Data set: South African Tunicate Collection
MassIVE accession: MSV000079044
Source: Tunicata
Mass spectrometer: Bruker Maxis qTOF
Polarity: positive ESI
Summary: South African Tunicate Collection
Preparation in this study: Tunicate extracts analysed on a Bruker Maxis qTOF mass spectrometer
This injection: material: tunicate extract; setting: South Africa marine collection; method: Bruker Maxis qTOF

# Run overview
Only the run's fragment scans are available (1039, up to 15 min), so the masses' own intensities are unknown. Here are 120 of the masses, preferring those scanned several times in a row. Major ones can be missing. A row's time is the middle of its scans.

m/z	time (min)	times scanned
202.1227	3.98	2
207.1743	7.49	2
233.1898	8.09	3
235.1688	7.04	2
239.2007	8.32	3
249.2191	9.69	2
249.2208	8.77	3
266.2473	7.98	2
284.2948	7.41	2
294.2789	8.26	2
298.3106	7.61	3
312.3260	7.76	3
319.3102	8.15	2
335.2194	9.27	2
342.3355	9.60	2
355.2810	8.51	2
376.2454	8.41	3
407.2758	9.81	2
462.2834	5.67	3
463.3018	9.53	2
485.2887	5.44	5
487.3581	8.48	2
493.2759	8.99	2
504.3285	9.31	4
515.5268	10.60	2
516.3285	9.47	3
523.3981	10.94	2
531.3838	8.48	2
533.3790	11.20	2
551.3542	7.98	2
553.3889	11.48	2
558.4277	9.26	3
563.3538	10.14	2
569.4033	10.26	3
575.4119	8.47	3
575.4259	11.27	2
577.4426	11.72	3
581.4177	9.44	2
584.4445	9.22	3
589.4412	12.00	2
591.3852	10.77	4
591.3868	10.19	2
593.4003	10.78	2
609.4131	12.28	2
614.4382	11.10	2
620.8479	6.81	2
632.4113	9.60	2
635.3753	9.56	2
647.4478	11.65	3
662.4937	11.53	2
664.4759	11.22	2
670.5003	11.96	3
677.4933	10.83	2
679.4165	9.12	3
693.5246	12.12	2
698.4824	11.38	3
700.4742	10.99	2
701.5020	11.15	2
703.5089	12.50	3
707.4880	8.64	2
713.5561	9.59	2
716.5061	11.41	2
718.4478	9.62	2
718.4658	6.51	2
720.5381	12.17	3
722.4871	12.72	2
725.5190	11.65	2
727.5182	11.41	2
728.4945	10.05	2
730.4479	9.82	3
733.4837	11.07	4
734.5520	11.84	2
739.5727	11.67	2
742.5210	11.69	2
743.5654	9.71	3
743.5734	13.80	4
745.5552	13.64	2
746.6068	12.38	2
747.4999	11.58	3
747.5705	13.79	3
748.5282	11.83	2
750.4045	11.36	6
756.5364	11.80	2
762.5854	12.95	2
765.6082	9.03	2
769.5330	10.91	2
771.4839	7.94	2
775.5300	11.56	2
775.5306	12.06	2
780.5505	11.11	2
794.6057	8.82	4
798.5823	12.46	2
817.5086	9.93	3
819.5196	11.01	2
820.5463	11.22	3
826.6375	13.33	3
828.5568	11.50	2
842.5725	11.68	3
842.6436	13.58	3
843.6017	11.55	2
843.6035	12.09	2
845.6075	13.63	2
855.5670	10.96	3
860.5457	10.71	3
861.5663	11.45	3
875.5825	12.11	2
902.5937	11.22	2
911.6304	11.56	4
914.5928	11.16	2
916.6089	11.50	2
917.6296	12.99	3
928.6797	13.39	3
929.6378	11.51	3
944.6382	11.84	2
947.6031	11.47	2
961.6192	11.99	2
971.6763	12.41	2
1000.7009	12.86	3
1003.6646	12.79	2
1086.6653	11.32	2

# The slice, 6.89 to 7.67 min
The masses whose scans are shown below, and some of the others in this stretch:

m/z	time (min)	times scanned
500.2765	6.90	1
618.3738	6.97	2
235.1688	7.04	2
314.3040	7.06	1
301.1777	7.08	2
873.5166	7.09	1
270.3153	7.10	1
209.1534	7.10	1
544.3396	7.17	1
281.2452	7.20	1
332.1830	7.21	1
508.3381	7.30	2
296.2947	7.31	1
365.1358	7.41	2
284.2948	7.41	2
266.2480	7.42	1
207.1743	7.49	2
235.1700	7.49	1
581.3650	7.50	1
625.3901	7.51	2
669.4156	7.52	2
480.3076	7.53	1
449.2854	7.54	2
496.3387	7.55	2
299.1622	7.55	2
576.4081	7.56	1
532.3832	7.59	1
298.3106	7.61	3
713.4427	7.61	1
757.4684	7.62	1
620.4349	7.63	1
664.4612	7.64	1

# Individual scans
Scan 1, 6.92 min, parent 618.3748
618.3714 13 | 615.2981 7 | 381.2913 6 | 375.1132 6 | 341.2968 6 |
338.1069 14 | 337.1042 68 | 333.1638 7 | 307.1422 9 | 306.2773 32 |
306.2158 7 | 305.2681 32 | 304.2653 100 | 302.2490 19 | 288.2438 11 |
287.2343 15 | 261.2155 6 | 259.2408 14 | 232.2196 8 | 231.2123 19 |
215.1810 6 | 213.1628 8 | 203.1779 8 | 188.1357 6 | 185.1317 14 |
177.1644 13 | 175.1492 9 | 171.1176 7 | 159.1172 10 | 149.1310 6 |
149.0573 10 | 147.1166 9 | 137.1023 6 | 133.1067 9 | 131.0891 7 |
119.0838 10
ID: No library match. Formula candidates: C29H58NNaO9P+ 0.14. Low-mass fragments fit 171.1176 C13H15+, 159.1172 C12H15+.

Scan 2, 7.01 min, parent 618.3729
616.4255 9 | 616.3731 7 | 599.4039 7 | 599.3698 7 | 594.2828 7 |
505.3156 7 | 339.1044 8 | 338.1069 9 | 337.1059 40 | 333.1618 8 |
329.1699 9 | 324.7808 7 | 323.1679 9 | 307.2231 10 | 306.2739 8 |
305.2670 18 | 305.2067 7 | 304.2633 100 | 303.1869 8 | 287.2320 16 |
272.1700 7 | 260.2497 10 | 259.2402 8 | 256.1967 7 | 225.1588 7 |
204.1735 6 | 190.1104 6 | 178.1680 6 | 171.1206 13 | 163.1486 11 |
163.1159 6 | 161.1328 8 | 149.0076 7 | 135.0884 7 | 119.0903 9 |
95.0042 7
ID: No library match. No formula scored well. Low-mass fragments fit 163.1486 C12H19+, 161.1328 C12H17+.

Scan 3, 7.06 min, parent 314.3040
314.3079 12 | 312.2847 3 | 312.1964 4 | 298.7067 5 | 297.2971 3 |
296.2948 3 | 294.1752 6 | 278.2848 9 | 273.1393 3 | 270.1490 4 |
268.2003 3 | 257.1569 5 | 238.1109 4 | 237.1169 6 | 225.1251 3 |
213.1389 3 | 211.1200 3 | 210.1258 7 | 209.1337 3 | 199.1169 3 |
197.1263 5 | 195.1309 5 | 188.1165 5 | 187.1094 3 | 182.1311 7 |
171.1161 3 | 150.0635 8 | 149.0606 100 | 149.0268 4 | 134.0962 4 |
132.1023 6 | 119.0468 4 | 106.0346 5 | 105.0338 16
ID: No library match. Formula candidates: C19H40NO2+ 0.77. Top candidate: [M+H]+ of C19H39NO2. Under C19H40NO2+: peaks explained: 278.2848 C19H36N+, 132.1023 C6H14NO2+.

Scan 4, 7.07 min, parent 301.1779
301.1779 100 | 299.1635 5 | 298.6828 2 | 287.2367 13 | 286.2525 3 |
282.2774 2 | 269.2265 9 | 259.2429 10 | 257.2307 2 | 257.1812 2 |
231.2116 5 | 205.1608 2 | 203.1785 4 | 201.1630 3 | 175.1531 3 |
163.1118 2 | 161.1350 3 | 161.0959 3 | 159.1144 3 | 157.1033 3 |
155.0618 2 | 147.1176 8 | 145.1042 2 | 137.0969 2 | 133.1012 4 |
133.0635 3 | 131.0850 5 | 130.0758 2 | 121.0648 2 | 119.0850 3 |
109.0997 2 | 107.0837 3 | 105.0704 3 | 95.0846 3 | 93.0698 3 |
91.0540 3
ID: Tentative composition C19H25O3+. A better scan would help confirm this.

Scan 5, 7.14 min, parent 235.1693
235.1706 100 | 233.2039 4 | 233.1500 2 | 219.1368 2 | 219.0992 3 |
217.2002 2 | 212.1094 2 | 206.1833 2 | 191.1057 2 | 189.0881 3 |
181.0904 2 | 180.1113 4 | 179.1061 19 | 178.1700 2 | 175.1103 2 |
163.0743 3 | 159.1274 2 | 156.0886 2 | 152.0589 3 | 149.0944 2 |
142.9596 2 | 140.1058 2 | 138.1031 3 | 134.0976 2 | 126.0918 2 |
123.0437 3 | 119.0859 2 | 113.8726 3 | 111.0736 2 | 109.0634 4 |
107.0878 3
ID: C15H23O2+; most likely C15H22O2 as [M+H]+. No structure assigned.

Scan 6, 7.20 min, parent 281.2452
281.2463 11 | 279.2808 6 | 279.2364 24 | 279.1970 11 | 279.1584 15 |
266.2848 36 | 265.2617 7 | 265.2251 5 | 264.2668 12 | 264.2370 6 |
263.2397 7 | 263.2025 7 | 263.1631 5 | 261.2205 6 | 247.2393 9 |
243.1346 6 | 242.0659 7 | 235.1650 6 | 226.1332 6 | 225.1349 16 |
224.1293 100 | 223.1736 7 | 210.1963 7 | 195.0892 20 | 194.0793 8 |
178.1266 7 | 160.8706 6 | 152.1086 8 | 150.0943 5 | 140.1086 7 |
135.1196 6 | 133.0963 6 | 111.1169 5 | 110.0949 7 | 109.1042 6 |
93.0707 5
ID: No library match. No formula scored well. Low-mass fragments fit 111.1169 C8H15+.

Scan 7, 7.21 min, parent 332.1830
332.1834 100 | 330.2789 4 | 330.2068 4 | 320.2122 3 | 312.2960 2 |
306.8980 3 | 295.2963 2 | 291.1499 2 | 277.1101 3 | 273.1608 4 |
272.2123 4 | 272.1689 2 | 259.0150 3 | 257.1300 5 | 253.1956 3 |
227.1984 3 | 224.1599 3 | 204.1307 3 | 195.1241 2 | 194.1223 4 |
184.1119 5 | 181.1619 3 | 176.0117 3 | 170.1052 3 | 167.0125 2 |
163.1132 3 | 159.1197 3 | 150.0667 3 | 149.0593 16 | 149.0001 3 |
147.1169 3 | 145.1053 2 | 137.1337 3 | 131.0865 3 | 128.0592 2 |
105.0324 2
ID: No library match. No formula scored well. Low-mass fragments fit 163.1132 C11H15O+, 147.1169 C11H15+, 137.1337 C10H17+, 131.0865 C10H11+.

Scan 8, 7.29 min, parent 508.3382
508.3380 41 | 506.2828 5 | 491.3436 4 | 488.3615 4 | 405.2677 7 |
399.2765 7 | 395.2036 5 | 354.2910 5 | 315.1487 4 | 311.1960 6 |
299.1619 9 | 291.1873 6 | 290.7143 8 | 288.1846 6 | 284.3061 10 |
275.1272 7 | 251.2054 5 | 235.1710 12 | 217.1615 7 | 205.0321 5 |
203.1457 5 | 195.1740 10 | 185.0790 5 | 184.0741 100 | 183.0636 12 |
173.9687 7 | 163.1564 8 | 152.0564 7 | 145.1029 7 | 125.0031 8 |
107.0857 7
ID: A weak lead: LPC 17:1, C25H50NO7P, [M+H]+. (p = 0.58).
Assigned peaks:
- 107.0857 C8H11+
- 184.0741 C5H15NO4P+
- 195.1740 C13H23O+
- 235.1710 C15H23O2+
- 299.1619 C12H28O6P+
- 508.3380 C25H51NO7P+ precursor

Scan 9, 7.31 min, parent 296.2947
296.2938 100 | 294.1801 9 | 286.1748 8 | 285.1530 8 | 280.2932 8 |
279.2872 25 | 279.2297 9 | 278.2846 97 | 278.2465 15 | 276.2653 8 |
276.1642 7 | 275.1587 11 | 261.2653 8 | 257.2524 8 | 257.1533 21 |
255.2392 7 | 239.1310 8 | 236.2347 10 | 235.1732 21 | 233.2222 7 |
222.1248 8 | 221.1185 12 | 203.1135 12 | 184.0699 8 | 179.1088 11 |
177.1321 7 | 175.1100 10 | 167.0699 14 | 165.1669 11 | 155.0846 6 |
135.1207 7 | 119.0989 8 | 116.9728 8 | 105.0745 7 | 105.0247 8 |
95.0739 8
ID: Tentative composition C19H38NO+.

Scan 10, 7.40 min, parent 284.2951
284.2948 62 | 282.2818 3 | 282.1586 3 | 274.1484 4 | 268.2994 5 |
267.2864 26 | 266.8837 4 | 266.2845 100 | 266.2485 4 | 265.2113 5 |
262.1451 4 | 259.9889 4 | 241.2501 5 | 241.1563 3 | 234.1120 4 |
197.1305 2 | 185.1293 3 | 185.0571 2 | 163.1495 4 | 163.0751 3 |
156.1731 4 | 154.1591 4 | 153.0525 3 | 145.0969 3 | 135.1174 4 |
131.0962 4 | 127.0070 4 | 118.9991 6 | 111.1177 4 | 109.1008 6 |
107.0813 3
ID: C18H38NO+; most likely C18H37NO as [M+H]+. No structure assigned. (p = 0.98).
Assigned peaks:
- 109.1008 C8H13+
- 154.1591 C10H20N+
- 266.2845 C18H36N+ (loss of H2O)
- 284.2948 C18H38NO+ precursor

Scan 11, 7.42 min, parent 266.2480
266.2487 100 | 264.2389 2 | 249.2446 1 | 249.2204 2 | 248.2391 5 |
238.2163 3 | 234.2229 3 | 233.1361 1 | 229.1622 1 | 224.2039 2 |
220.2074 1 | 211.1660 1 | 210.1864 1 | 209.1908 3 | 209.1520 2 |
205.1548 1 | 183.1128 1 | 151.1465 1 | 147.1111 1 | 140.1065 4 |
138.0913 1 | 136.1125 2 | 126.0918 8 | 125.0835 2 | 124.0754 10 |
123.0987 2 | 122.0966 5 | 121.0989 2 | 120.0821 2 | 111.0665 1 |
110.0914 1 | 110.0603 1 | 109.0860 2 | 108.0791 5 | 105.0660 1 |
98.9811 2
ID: Composition C17H32NO+; not identified further. (p = 0.96).
Assigned peaks:
- 110.0603 C6H8NO+
- 120.0821 C8H10N+
- 122.0966 C8H12N+
- 124.0754 C7H10NO+
- 126.0918 C7H12NO+
- 136.1125 C9H14N+
- 138.0913 C8H12NO+
- 140.1065 C8H14NO+
- 209.1908 C14H25O+ (loss of C3H7N)
- 210.1864 C13H24NO+ (loss of C4H8)
- 220.2074 C15H26N+ (loss of C2H6O)
- 234.2229 C16H28N+ (loss of CH4O)
- 238.2163 C15H28NO+ (loss of C2H4)
- 248.2391 C17H30N+ (loss of H2O)
- 249.2204 C17H29O+ (loss of NH3)
- 266.2487 C17H32NO+ precursor

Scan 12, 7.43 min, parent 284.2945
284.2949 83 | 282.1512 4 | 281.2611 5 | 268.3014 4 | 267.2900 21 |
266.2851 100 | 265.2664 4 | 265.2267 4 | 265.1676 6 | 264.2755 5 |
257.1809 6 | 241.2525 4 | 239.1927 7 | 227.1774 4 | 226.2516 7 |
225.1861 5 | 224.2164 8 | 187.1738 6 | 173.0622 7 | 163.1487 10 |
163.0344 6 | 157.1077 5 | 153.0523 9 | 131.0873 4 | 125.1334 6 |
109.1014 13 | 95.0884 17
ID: C18H38NO+; most likely C18H37NO as [M+H]+. No structure assigned. (p = 0.97).
Assigned peaks:
- 109.1014 C8H13+
- 125.1334 C9H17+
- 226.2516 C15H32N+ (loss of C3H6O)
- 266.2851 C18H36N+ (loss of H2O)
- 284.2949 C18H38NO+ precursor

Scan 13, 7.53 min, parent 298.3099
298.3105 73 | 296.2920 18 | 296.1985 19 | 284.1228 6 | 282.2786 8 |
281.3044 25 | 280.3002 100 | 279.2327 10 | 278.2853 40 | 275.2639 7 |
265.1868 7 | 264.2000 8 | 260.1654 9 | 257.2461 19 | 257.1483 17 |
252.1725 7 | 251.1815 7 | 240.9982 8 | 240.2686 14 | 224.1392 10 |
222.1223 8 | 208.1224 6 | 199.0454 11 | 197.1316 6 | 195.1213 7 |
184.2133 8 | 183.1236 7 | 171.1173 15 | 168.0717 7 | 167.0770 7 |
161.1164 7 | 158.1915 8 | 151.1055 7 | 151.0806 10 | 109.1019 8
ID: C19H40NO+; most likely C19H39NO as [M+H]+. No structure assigned.

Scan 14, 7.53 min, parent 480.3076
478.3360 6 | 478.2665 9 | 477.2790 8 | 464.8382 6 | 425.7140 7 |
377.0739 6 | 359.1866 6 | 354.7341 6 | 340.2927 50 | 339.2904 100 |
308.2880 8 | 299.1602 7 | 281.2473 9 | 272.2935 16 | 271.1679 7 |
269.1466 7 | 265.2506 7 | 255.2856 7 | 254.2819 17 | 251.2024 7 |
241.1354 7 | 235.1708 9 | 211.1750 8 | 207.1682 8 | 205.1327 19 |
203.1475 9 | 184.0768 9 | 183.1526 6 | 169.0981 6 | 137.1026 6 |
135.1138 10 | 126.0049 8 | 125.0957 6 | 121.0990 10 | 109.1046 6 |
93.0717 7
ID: Composition C23H47NO7P+; not identified further. (p = 0.97). Likely class: Glycerophospholipids.
Assigned peaks:
- 125.0957 C8H13O+
- 169.0981 C6H18O3P+
- 184.0768 C12H10NO+
- 235.1708 C15H23O2+
- 251.2024 C16H27O2+
- 271.1679 C11H28O5P+
- 272.2935 C17H38NO+
- 281.2473 C18H33O2+
- 299.1602 C12H28O6P+
- 339.2904 C21H39O3+

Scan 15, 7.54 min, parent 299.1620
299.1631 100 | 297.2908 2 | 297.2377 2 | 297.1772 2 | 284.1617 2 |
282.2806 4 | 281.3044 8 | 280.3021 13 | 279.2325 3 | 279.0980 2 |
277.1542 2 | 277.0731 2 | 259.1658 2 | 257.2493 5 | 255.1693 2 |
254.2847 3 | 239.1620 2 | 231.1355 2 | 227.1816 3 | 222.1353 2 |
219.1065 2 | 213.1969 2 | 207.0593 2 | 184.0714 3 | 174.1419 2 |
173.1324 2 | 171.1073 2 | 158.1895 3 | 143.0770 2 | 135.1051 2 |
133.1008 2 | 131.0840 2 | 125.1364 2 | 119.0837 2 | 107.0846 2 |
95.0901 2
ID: Tentative composition C12H28O6P+. This spectrum alone may not be enough to confirm it.

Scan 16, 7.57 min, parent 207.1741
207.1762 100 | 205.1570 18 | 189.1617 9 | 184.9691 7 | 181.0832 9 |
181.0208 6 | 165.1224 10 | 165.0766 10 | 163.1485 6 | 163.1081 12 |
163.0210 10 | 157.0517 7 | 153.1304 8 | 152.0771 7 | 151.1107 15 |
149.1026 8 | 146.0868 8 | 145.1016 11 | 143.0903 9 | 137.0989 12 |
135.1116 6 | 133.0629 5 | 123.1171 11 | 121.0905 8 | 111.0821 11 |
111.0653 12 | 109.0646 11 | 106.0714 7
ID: C14H23O+; most likely C14H22O as [M+H]+. No structure assigned.

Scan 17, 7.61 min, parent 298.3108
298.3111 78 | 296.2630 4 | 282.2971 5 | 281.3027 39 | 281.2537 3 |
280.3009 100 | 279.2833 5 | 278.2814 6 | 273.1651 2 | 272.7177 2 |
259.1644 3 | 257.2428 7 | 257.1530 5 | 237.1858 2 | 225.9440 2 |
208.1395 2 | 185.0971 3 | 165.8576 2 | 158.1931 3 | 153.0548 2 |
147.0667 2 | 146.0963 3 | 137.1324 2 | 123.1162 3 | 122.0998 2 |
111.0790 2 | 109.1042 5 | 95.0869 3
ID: C19H40NO+; most likely C19H39NO as [M+H]+. No structure assigned. A better scan would help confirm this. (p = 0.71).
Assigned peaks:
- 280.3009 C19H38N+ (loss of H2O)
- 298.3111 C19H40NO+ precursor

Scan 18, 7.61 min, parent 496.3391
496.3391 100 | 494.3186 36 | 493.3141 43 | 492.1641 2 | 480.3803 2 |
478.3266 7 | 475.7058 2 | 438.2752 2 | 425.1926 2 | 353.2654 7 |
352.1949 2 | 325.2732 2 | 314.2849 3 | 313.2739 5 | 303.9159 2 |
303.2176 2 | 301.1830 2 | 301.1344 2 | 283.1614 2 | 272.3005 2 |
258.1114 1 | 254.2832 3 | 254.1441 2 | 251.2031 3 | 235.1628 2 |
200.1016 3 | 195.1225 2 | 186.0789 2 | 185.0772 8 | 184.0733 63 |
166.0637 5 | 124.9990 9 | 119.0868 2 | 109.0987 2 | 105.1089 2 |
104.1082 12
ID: Fragments are those of a lysophosphatidylcholine. Mass fits LPC 16:0, C24H50NO7P, as [M+H]+.
Assigned peaks:
- 104.1082 C5H14NO+
- 124.9990 C2H6O4P+
- 166.0637 C5H13NO3P+
- 184.0733 C5H15NO4P+
- 251.2031 C16H27O2+
- 254.2832 C17H36N+
- 313.2739 C19H37O3+
- 314.2849 C22H36N+
- 478.3266 C24H49NO6P+ (loss of H2O)
- 496.3391 C24H51NO7P+ precursor

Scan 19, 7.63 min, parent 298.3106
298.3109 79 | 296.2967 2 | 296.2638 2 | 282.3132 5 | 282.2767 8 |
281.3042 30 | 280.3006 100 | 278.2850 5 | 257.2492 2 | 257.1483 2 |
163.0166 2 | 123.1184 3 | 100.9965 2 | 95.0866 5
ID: Composition C19H40NO+; not identified further. A better scan would help confirm this. (p = 0.94).
Assigned peaks:
- 95.0866 C7H11+
- 280.3006 C19H38N+ (loss of H2O)
- 298.3109 C19H40NO+ precursor

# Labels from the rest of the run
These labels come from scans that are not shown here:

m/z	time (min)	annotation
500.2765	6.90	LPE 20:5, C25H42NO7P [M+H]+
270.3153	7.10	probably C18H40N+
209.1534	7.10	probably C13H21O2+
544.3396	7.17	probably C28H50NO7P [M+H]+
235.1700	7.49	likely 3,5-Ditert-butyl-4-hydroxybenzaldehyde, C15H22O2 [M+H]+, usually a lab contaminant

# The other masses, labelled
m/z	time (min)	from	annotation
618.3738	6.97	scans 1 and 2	unassigned
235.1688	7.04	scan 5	probably C15H22O2 [M+H]+
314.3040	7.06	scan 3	unassigned
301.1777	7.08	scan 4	tentatively C19H25O3+
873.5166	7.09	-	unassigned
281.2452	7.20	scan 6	unassigned
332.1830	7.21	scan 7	unassigned
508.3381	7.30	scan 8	tentatively LPC 17:1, C25H50NO7P [M+H]+
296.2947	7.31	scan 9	tentatively C19H38NO+
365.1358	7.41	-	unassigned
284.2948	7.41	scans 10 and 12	probably C18H37NO [M+H]+
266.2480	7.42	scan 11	C17H32NO+
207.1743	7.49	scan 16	probably C14H22O [M+H]+
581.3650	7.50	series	probably an ethoxylated polymer, in a series 44.026 Da apart in neutral mass
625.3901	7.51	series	probably an ethoxylated polymer, in a series 44.026 Da apart in neutral mass
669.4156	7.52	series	probably an ethoxylated polymer, in a series 44.026 Da apart in neutral mass
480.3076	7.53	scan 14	C23H47NO7P+
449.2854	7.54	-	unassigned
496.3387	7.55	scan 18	LPC 16:0, C24H50NO7P [M+H]+
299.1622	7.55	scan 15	tentatively C12H28O6P+
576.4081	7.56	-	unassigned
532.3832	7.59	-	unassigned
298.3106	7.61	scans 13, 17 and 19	probably C19H39NO [M+H]+
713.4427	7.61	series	probably an ethoxylated polymer, in a series 44.026 Da apart in neutral mass
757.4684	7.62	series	probably an ethoxylated polymer, in a series 44.026 Da apart in neutral mass
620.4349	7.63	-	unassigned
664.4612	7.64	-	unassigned